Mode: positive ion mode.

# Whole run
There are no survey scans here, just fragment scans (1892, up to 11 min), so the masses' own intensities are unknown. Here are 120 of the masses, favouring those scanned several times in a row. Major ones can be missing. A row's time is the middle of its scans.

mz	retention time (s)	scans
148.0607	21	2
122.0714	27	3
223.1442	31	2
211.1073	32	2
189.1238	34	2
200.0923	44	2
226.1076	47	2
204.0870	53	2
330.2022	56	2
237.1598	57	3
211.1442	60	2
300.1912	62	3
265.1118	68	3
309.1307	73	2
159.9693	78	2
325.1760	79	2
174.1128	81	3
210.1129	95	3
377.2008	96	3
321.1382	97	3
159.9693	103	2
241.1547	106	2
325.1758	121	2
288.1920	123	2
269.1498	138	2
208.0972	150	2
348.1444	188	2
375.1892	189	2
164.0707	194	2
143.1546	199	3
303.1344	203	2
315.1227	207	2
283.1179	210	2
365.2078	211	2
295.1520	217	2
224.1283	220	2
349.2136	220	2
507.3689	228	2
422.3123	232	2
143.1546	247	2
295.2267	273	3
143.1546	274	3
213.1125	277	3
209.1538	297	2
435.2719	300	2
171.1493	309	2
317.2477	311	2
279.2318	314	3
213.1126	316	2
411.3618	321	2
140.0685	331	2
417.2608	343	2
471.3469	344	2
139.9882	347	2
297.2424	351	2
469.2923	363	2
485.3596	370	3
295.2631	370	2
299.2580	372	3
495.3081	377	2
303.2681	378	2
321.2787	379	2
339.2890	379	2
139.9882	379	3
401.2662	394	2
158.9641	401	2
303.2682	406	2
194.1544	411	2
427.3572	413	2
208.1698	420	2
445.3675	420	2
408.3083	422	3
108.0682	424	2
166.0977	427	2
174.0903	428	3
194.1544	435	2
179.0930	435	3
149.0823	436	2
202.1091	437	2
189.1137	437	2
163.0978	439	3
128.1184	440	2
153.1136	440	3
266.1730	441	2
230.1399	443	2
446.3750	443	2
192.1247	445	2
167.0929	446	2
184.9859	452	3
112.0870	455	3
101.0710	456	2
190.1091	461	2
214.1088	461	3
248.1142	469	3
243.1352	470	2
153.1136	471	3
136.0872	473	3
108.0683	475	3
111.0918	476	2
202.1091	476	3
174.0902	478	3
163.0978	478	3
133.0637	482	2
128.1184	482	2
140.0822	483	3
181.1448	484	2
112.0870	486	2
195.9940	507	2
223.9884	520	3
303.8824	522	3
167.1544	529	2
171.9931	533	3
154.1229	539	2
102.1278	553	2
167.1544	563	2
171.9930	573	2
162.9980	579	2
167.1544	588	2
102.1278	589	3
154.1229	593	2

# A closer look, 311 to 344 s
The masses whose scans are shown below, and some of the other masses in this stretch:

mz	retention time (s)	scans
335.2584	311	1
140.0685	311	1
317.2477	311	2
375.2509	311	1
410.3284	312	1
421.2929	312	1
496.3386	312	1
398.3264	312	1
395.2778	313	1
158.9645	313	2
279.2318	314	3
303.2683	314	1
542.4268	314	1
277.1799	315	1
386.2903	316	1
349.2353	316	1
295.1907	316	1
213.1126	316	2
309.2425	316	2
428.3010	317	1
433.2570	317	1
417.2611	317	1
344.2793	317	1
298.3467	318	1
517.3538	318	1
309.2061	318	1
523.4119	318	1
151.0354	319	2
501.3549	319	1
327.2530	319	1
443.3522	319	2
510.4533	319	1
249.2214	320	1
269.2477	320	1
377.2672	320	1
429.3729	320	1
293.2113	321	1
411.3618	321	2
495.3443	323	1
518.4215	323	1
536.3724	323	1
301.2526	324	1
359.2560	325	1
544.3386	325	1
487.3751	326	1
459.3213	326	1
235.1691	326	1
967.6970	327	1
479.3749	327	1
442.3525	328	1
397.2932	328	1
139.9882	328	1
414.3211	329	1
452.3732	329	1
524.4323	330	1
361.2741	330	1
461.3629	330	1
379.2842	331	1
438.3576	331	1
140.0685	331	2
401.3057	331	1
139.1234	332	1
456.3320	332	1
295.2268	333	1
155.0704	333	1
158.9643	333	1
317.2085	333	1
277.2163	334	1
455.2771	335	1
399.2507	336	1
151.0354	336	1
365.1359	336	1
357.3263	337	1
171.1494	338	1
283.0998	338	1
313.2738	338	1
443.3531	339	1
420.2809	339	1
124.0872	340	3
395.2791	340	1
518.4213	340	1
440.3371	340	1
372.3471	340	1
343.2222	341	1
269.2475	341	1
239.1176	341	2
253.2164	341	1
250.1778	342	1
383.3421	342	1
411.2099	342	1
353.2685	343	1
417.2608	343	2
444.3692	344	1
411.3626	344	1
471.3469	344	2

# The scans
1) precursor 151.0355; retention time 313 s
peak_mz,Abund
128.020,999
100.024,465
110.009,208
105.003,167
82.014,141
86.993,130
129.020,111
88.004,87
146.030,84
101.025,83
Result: Probably not a sample metabolite as such: magnesium adduct ion, MgC5H7N2O2+.

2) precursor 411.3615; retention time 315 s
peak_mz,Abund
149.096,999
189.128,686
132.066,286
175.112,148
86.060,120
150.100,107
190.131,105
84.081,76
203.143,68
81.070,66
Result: C29H47O+; most likely C29H46O as [M+H]+. No structure assigned. Likely class: Prenol lipids. This scan alone may not settle the call.
Candidates, with the chance of each: CC(C)=CCCC(C)CCCC(C)=CCCC1(C)CCc2cc(C)c(C)c(C)c2O1 as [M+H]+, p=0.08; CC(C)=CCCC(C)CCCC(C)CCCC1(C)CCc2c(C)c(O)c(C)c(C)c2O1 as [M+H-H2O]+, p=0.05; other, p=0.87

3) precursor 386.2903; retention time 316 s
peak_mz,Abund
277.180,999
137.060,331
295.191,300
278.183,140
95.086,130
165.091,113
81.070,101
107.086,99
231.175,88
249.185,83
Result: Tentative composition C21H40NO5+. Much of the strong signal is not assigned to this ion.

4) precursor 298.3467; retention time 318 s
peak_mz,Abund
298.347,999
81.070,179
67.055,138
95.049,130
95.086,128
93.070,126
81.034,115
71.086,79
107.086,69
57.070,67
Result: Tentative composition C20H44N+.

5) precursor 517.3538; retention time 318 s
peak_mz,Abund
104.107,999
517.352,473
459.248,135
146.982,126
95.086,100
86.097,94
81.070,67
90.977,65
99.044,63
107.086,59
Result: Fragments with one fitting formula: 104.107 C5H14NO+, 99.044 C5H7O2+, 95.086 C7H11+, 86.097 C5H12N+, 81.070 C6H9+. No formula scored well. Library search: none.

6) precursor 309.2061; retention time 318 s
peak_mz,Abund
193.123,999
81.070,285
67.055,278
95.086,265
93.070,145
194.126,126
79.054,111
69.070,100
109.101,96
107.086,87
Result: Tentatively the lipid FA 18:4;O2 (C18H28O4, [M+H]+).

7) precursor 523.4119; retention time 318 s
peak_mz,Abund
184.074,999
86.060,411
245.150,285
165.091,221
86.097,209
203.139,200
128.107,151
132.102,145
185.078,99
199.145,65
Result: Fragments with one fitting formula: 132.102 C6H14NO2+, 128.107 C7H14NO+, 86.097 C5H12N+, 86.060 C4H8NO+. No formula scored well. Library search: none.

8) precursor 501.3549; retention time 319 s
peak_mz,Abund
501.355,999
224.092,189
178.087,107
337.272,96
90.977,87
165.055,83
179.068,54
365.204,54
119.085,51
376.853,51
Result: The ion is C29H50NaO5+. Another ion of the same compound would help confirm this.

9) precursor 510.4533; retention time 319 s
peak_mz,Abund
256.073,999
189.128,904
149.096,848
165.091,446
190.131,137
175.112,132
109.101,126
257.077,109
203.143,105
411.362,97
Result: Fragments with one fitting formula: 165.091 C10H13O2+, 149.096 C10H13O+, 109.101 C8H13+. No formula scored well. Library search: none.

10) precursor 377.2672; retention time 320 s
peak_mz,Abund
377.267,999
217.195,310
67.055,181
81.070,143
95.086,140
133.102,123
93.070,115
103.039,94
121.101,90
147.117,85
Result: Tentative composition C21H38NaO4+.

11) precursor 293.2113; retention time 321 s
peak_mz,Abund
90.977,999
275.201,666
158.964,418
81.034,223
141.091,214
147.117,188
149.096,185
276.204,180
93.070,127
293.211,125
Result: Mass differences fit H2O to 275.201. The ion is C18H29O3+.

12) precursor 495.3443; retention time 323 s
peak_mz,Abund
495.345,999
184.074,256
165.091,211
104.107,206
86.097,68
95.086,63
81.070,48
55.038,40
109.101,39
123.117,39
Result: Fragments with one fitting formula: 109.101 C8H13+, 104.107 C5H14NO+, 95.086 C7H11+, 86.097 C5H12N+, 81.070 C6H9+. No formula scored well. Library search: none.

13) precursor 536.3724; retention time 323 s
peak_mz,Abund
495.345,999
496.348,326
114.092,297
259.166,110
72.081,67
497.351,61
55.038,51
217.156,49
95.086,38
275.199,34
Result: Fragments with one fitting formula: 114.092 C6H12NO+, 72.081 C4H10N+. No formula scored well. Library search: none.

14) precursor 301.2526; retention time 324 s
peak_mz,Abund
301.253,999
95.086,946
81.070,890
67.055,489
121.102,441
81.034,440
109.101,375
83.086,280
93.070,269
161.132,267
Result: Fragments with one fitting formula: 121.102 C9H13+, 95.086 C7H11+, 81.070 C6H9+, 81.034 C5H5O+, 67.055 C5H7+. No formula scored well. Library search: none.

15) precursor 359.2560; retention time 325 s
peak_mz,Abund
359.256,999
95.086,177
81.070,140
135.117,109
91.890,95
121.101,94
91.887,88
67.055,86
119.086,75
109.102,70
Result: Tentative composition C21H36NaO3+. Another ion of the same compound would help confirm this.

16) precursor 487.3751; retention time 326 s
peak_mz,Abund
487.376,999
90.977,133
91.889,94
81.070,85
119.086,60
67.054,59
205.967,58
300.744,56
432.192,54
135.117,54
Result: Tentative composition C26H51N2O6+. Another ion of the same compound would help confirm this.

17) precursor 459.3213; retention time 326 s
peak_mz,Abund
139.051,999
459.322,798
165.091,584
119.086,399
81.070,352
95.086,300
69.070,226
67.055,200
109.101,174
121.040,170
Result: Tentative composition C27H43N2O4+.

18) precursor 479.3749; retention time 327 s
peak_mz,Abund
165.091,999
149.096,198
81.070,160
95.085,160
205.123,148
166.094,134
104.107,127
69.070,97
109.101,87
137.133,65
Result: Tentatively Cc1c(C)c2c(c(C)c1O)CCC(C)(CCCC(C)CCCC(C)(O)CCC(O)C(C)(C)O)O2 or a related isomer (C29H50O5, [M+H]+). Likely class: Prenol lipids.
Candidates for C29H50O5 [M+H]+, with the chance of each: Cc1c(C)c2c(c(C)c1O)CCC(C)(CCCC(C)CCCC(C)(O)CCC(O)C(C)(C)O)O2, p=0.11; CCC(O)C(O)CCC(C)(O)CCCC(C)CCCC1(C)CCc2c(C)c(O)c(C)c(C)c2O1, p=0.06; Cc1c(C)c2c(c(C)c1O)CCC(C)(CCCC(CO)CCCC(CO)CCCC(C)CO)O2, p=0.04; other, p=0.79

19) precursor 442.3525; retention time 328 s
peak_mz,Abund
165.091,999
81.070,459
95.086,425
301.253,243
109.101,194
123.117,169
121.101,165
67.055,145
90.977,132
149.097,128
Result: Fragments with one fitting formula: 123.117 C9H15+, 121.101 C9H13+, 109.101 C8H13+, 95.086 C7H11+, 81.070 C6H9+. Tentative formulas, best first: C25H48NO5+, score 0.85. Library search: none. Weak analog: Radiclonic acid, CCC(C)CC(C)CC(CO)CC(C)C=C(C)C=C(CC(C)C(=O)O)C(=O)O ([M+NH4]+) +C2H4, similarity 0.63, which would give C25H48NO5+.

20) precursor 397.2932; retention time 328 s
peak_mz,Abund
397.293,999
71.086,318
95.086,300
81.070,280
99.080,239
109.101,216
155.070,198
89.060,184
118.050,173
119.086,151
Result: Tentatively the lipid MG 18:0;O (C21H42O5, [M+Na]+). Another ion of the same compound would help confirm this.

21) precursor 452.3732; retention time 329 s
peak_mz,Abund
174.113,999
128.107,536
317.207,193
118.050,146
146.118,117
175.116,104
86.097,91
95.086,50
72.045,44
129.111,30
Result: Fragments with one fitting formula: 174.113 C8H16NO3+, 146.118 C7H16NO2+, 128.107 C7H14NO+, 118.050 C4H8NO3+, 86.097 C5H12N+. Tentative formulas, best first: C27H50NO4+, score 0.77. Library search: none. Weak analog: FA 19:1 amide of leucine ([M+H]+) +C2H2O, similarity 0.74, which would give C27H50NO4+.

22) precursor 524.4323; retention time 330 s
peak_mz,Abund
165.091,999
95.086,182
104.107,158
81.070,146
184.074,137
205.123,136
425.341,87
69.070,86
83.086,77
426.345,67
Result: C31H58NO5+; most likely C31H54O5 as [M+NH4]+. No structure assigned.

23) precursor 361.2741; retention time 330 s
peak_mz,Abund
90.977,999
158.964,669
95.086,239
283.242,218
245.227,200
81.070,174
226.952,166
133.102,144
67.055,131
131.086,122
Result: The ion is C23H37O3+. Much of the strong signal is not assigned to this ion.

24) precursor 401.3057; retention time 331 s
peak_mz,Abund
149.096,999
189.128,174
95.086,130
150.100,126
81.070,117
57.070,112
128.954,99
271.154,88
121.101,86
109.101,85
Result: C26H41O3+; most likely C26H40O3 as [M+H]+. No structure assigned.
Candidates for C26H40O3 [M+H]+, with the chance of each: CC(=CCCC1(C)CCc2c(C)cc(C)c(C)c2O1)CCCC(C)CCC(=O)O (in silico), p=0.10; other, p=0.90

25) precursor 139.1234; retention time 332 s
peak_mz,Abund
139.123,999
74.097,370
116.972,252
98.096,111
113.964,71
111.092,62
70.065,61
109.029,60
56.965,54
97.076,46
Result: Mass differences fit C2H4 to 111.092, C3H6 to 97.076. Tentative composition C8H15N2+. This spectrum alone may not be enough to confirm it.

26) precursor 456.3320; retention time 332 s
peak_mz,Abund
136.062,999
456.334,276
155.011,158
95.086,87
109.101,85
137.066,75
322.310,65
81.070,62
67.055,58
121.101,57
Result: Tentative composition C25H46NO6+. Another ion of the same compound would help confirm this. Much of the strong signal is not assigned to this ion.

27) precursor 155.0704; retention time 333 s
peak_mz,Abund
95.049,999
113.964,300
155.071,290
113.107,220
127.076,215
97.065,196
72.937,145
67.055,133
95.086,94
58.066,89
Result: Mass differences fit CO to 127.076, C2H4O2 to 95.049. C8H11O3+; most likely C8H10O3 as [M+H]+. No structure assigned.

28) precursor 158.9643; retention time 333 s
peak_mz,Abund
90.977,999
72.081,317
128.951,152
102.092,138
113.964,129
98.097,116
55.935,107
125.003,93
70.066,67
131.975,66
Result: Reads as salt cluster ion. This scan alone may not settle the call.

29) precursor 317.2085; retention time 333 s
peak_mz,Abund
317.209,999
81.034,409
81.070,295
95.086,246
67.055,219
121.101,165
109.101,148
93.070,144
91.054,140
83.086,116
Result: C18H30NaO3+; most likely C18H30O3 as [M+Na]+. No structure assigned.

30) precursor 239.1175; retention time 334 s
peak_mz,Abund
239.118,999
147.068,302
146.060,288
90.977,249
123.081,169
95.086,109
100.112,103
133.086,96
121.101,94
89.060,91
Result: Tentative composition C15H15N2O+. This scan alone may not settle the call.

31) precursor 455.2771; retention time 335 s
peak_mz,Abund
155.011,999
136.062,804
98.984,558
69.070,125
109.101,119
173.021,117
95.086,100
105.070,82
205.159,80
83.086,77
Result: Tentatively the lipid LPG O-15:1 (C21H43O8P, [M+H]+).

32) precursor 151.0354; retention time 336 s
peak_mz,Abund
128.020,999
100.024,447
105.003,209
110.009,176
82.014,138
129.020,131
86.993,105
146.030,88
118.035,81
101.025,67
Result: Probably not a sample metabolite as such: magnesium adduct ion, MgC5H7N2O2+.

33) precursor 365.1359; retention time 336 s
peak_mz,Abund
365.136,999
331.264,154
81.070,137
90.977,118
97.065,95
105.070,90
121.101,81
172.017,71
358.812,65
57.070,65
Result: The ion is C20H22NaO5+. Another ion of the same compound would help confirm this.

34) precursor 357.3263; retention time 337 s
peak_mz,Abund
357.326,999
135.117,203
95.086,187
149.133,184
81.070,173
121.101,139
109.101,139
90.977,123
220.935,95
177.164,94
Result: Tentative composition C24H41N2+.
Candidates for C24H42N2O [M+H-H2O]+, with the chance of each: CC(CCC(=O)NN)C1CCC2C3CCC4CCCCC4(C)C3CCC12C, p=0.12; CC(CCC(N)=O)C1CCC2C3CCC4CC(N)CCC4(C)C3CCC12C, p=0.07; other, p=0.81

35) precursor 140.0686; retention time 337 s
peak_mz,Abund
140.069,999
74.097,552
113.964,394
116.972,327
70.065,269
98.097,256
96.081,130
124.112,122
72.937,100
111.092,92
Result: Fragments with one fitting formula: 70.065 C4H8N+. No formula scored well. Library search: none.

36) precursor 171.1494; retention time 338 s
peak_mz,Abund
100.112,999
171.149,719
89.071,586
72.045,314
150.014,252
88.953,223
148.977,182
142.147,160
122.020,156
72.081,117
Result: C9H19N2O+; most likely C9H18N2O as [M+H]+. No structure assigned.

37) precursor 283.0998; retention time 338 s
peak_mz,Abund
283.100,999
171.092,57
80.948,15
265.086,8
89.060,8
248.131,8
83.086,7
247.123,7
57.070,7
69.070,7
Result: Mass differences fit HCl to 247.123. C17H16ClN2+; most likely C17H15ClN2 as [M+H]+. No structure assigned.

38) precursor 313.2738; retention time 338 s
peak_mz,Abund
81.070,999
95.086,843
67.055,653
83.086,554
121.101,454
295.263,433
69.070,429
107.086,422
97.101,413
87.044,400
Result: Mass differences fit H2O to 295.263. Tentatively the lipid FA 18:1;O methyl ester (C19H36O3, [M+H]+).

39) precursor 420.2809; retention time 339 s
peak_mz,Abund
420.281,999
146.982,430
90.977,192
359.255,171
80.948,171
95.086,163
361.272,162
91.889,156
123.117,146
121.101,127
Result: Fragments with one fitting formula: 123.117 C9H15+, 121.101 C9H13+, 95.086 C7H11+. No formula scored well. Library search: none.

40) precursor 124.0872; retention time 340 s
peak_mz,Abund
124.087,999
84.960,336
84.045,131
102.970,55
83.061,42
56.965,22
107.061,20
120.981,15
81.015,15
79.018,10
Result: Tentative composition C6H10N3+. This spectrum alone may not be enough to confirm it.

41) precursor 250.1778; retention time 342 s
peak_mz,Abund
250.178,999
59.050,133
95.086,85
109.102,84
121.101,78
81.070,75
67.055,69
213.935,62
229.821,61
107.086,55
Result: C13H25NNaO2+; most likely C13H25NO2 as [M+Na]+. No structure assigned. Another ion of the same compound would help confirm this.

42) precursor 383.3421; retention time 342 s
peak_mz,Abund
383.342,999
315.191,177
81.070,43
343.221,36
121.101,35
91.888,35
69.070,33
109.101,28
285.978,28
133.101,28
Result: Fragments with one fitting formula: 133.101 C10H13+, 121.101 C9H13+, 109.101 C8H13+, 81.070 C6H9+, 69.070 C5H9+. No formula scored well. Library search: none.

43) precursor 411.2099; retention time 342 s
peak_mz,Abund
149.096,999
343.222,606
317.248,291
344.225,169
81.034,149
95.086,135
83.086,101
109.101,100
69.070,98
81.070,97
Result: Fragments with one fitting formula: 149.096 C10H13O+, 109.101 C8H13+, 95.086 C7H11+, 83.086 C6H11+, 81.034 C5H5O+. No formula scored well. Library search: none.

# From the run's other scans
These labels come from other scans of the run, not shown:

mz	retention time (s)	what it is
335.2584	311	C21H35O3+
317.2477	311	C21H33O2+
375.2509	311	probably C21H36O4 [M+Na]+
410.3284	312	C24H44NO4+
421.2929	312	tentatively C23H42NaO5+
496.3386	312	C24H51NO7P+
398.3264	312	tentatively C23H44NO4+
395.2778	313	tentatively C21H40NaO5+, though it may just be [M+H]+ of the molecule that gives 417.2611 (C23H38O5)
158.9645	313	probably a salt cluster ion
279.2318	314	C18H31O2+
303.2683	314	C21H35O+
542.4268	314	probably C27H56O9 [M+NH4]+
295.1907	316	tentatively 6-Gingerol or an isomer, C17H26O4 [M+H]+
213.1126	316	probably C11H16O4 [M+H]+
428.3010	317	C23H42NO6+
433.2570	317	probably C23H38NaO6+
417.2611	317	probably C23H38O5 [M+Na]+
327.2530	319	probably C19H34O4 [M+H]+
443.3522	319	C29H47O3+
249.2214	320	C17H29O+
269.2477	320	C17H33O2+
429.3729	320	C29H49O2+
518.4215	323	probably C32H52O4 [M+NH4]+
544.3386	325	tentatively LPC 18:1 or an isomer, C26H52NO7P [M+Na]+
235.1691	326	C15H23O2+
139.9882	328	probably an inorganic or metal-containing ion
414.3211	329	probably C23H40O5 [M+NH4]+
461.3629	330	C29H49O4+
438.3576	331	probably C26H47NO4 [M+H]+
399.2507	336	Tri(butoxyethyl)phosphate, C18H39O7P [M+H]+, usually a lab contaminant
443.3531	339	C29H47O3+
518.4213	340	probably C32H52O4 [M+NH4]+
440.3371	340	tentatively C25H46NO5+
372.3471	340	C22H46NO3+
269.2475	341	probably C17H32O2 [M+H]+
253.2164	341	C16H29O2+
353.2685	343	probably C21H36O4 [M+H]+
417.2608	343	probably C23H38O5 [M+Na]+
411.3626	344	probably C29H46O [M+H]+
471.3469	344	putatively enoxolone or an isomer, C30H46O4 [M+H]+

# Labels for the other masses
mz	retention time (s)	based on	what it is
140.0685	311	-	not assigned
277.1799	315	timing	probably [M+H-H2O]+ of the molecule that gives 295.1907 (tentatively 6-Gingerol or an isomer)
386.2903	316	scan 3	tentatively C21H40NO5+ (the spectrum may be mixed)
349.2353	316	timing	probably [M+Na]+ of the molecule that gives 327.2530 (C19H34O4)
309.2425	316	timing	probably [M+H-H2O]+ of the molecule that gives 327.2530 (C19H34O4)
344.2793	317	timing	probably [M+NH4]+ of the molecule that gives 327.2530 (C19H34O4)
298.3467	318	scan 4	tentatively C20H44N+
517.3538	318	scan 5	not assigned
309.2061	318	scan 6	tentatively FA 18:4;O2, C18H28O4 [M+H]+
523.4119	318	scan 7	not assigned
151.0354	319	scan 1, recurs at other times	probably a magnesium adduct ion (perhaps background, or a peak's tail)
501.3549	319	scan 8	probably C29H50NaO5+
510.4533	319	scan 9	not assigned
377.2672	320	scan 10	tentatively C21H38NaO4+
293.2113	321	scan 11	C18H29O3+
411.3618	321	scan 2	probably C29H46O [M+H]+
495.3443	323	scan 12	not assigned
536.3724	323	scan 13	not assigned
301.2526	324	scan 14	not assigned
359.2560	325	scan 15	tentatively C21H36NaO3+
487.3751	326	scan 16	tentatively C26H51N2O6+
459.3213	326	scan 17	tentatively C27H43N2O4+
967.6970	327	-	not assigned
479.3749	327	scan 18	tentatively Cc1c(C)c2c(c(C)c1O)CCC(C)(CCCC(C)CCCC(C)(O)CCC(O)C(C)(C)O)O2 or an isomer, C29H50O5 [M+H]+
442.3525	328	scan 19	not assigned
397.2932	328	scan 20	tentatively MG 18:0;O, C21H42O5 [M+Na]+
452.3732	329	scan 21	not assigned
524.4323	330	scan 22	probably C31H54O5 [M+NH4]+
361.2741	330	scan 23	probably C23H37O3+ (the spectrum may be mixed)
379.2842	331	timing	probably [M+H-H2O]+ of the molecule that gives 414.3211 (C23H40O5)
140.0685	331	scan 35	not assigned
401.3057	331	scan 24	probably C26H40O3 [M+H]+
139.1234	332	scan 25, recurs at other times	tentatively C8H15N2+ (perhaps background, or a peak's tail)
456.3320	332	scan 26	tentatively C25H46NO6+ (the spectrum may be mixed)
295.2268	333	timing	probably [M+H]+ of the molecule that gives 317.2085 (C18H30O3)
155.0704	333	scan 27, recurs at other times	probably C8H10O3 [M+H]+ (perhaps background, or a peak's tail)
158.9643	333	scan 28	probably a salt cluster ion
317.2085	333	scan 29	probably C18H30O3 [M+Na]+
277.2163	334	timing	probably [M+H-H2O]+ of the molecule that gives 317.2085 (C18H30O3)
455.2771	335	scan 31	tentatively LPG O-15:1, C21H43O8P [M+H]+
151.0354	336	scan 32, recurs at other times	probably a magnesium adduct ion (perhaps background, or a peak's tail)
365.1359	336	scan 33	probably C20H22NaO5+
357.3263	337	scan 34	tentatively C24H41N2+
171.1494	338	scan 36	probably C9H18N2O [M+H]+
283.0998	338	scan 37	probably C17H15ClN2 [M+H]+
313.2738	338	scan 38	tentatively FA 18:1;O methyl ester, C19H36O3 [M+H]+
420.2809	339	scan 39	not assigned
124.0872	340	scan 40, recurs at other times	tentatively C6H10N3+ (perhaps background, or a peak's tail)
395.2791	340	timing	probably [M+H]+ of the molecule that gives 417.2608 (C23H38O5)
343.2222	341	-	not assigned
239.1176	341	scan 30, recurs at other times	tentatively C15H15N2O+ (perhaps background, or a peak's tail)
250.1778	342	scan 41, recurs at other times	probably C13H25NO2 [M+Na]+ (perhaps background, or a peak's tail)
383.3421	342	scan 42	not assigned
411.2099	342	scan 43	not assigned
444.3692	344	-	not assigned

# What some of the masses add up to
- At 316 s, 2 masses probably come from one molecule, tentatively 6-Gingerol or an isomer (C17H26O4): 295.1907 [M+H]+ and 277.1799 [M+H-H2O]+.
- At 319 s, 4 masses probably come from one molecule, C19H34O4: 327.2530 [M+H]+, 349.2353 [M+Na]+, 344.2793 [M+NH4]+ and 309.2425 [M+H-H2O]+.
- At 329 s, 2 masses probably come from one molecule, C23H40O5: 414.3211 [M+NH4]+ and 379.2842 [M+H-H2O]+.
- At 333 s, 3 masses probably come from one molecule, C18H30O3: 317.2085 [M+Na]+, 295.2268 [M+H]+ and 277.2163 [M+H-H2O]+.
- At 343 s, 2 masses probably come from one molecule, C23H38O5: 417.2608 [M+Na]+ and 395.2791 [M+H]+.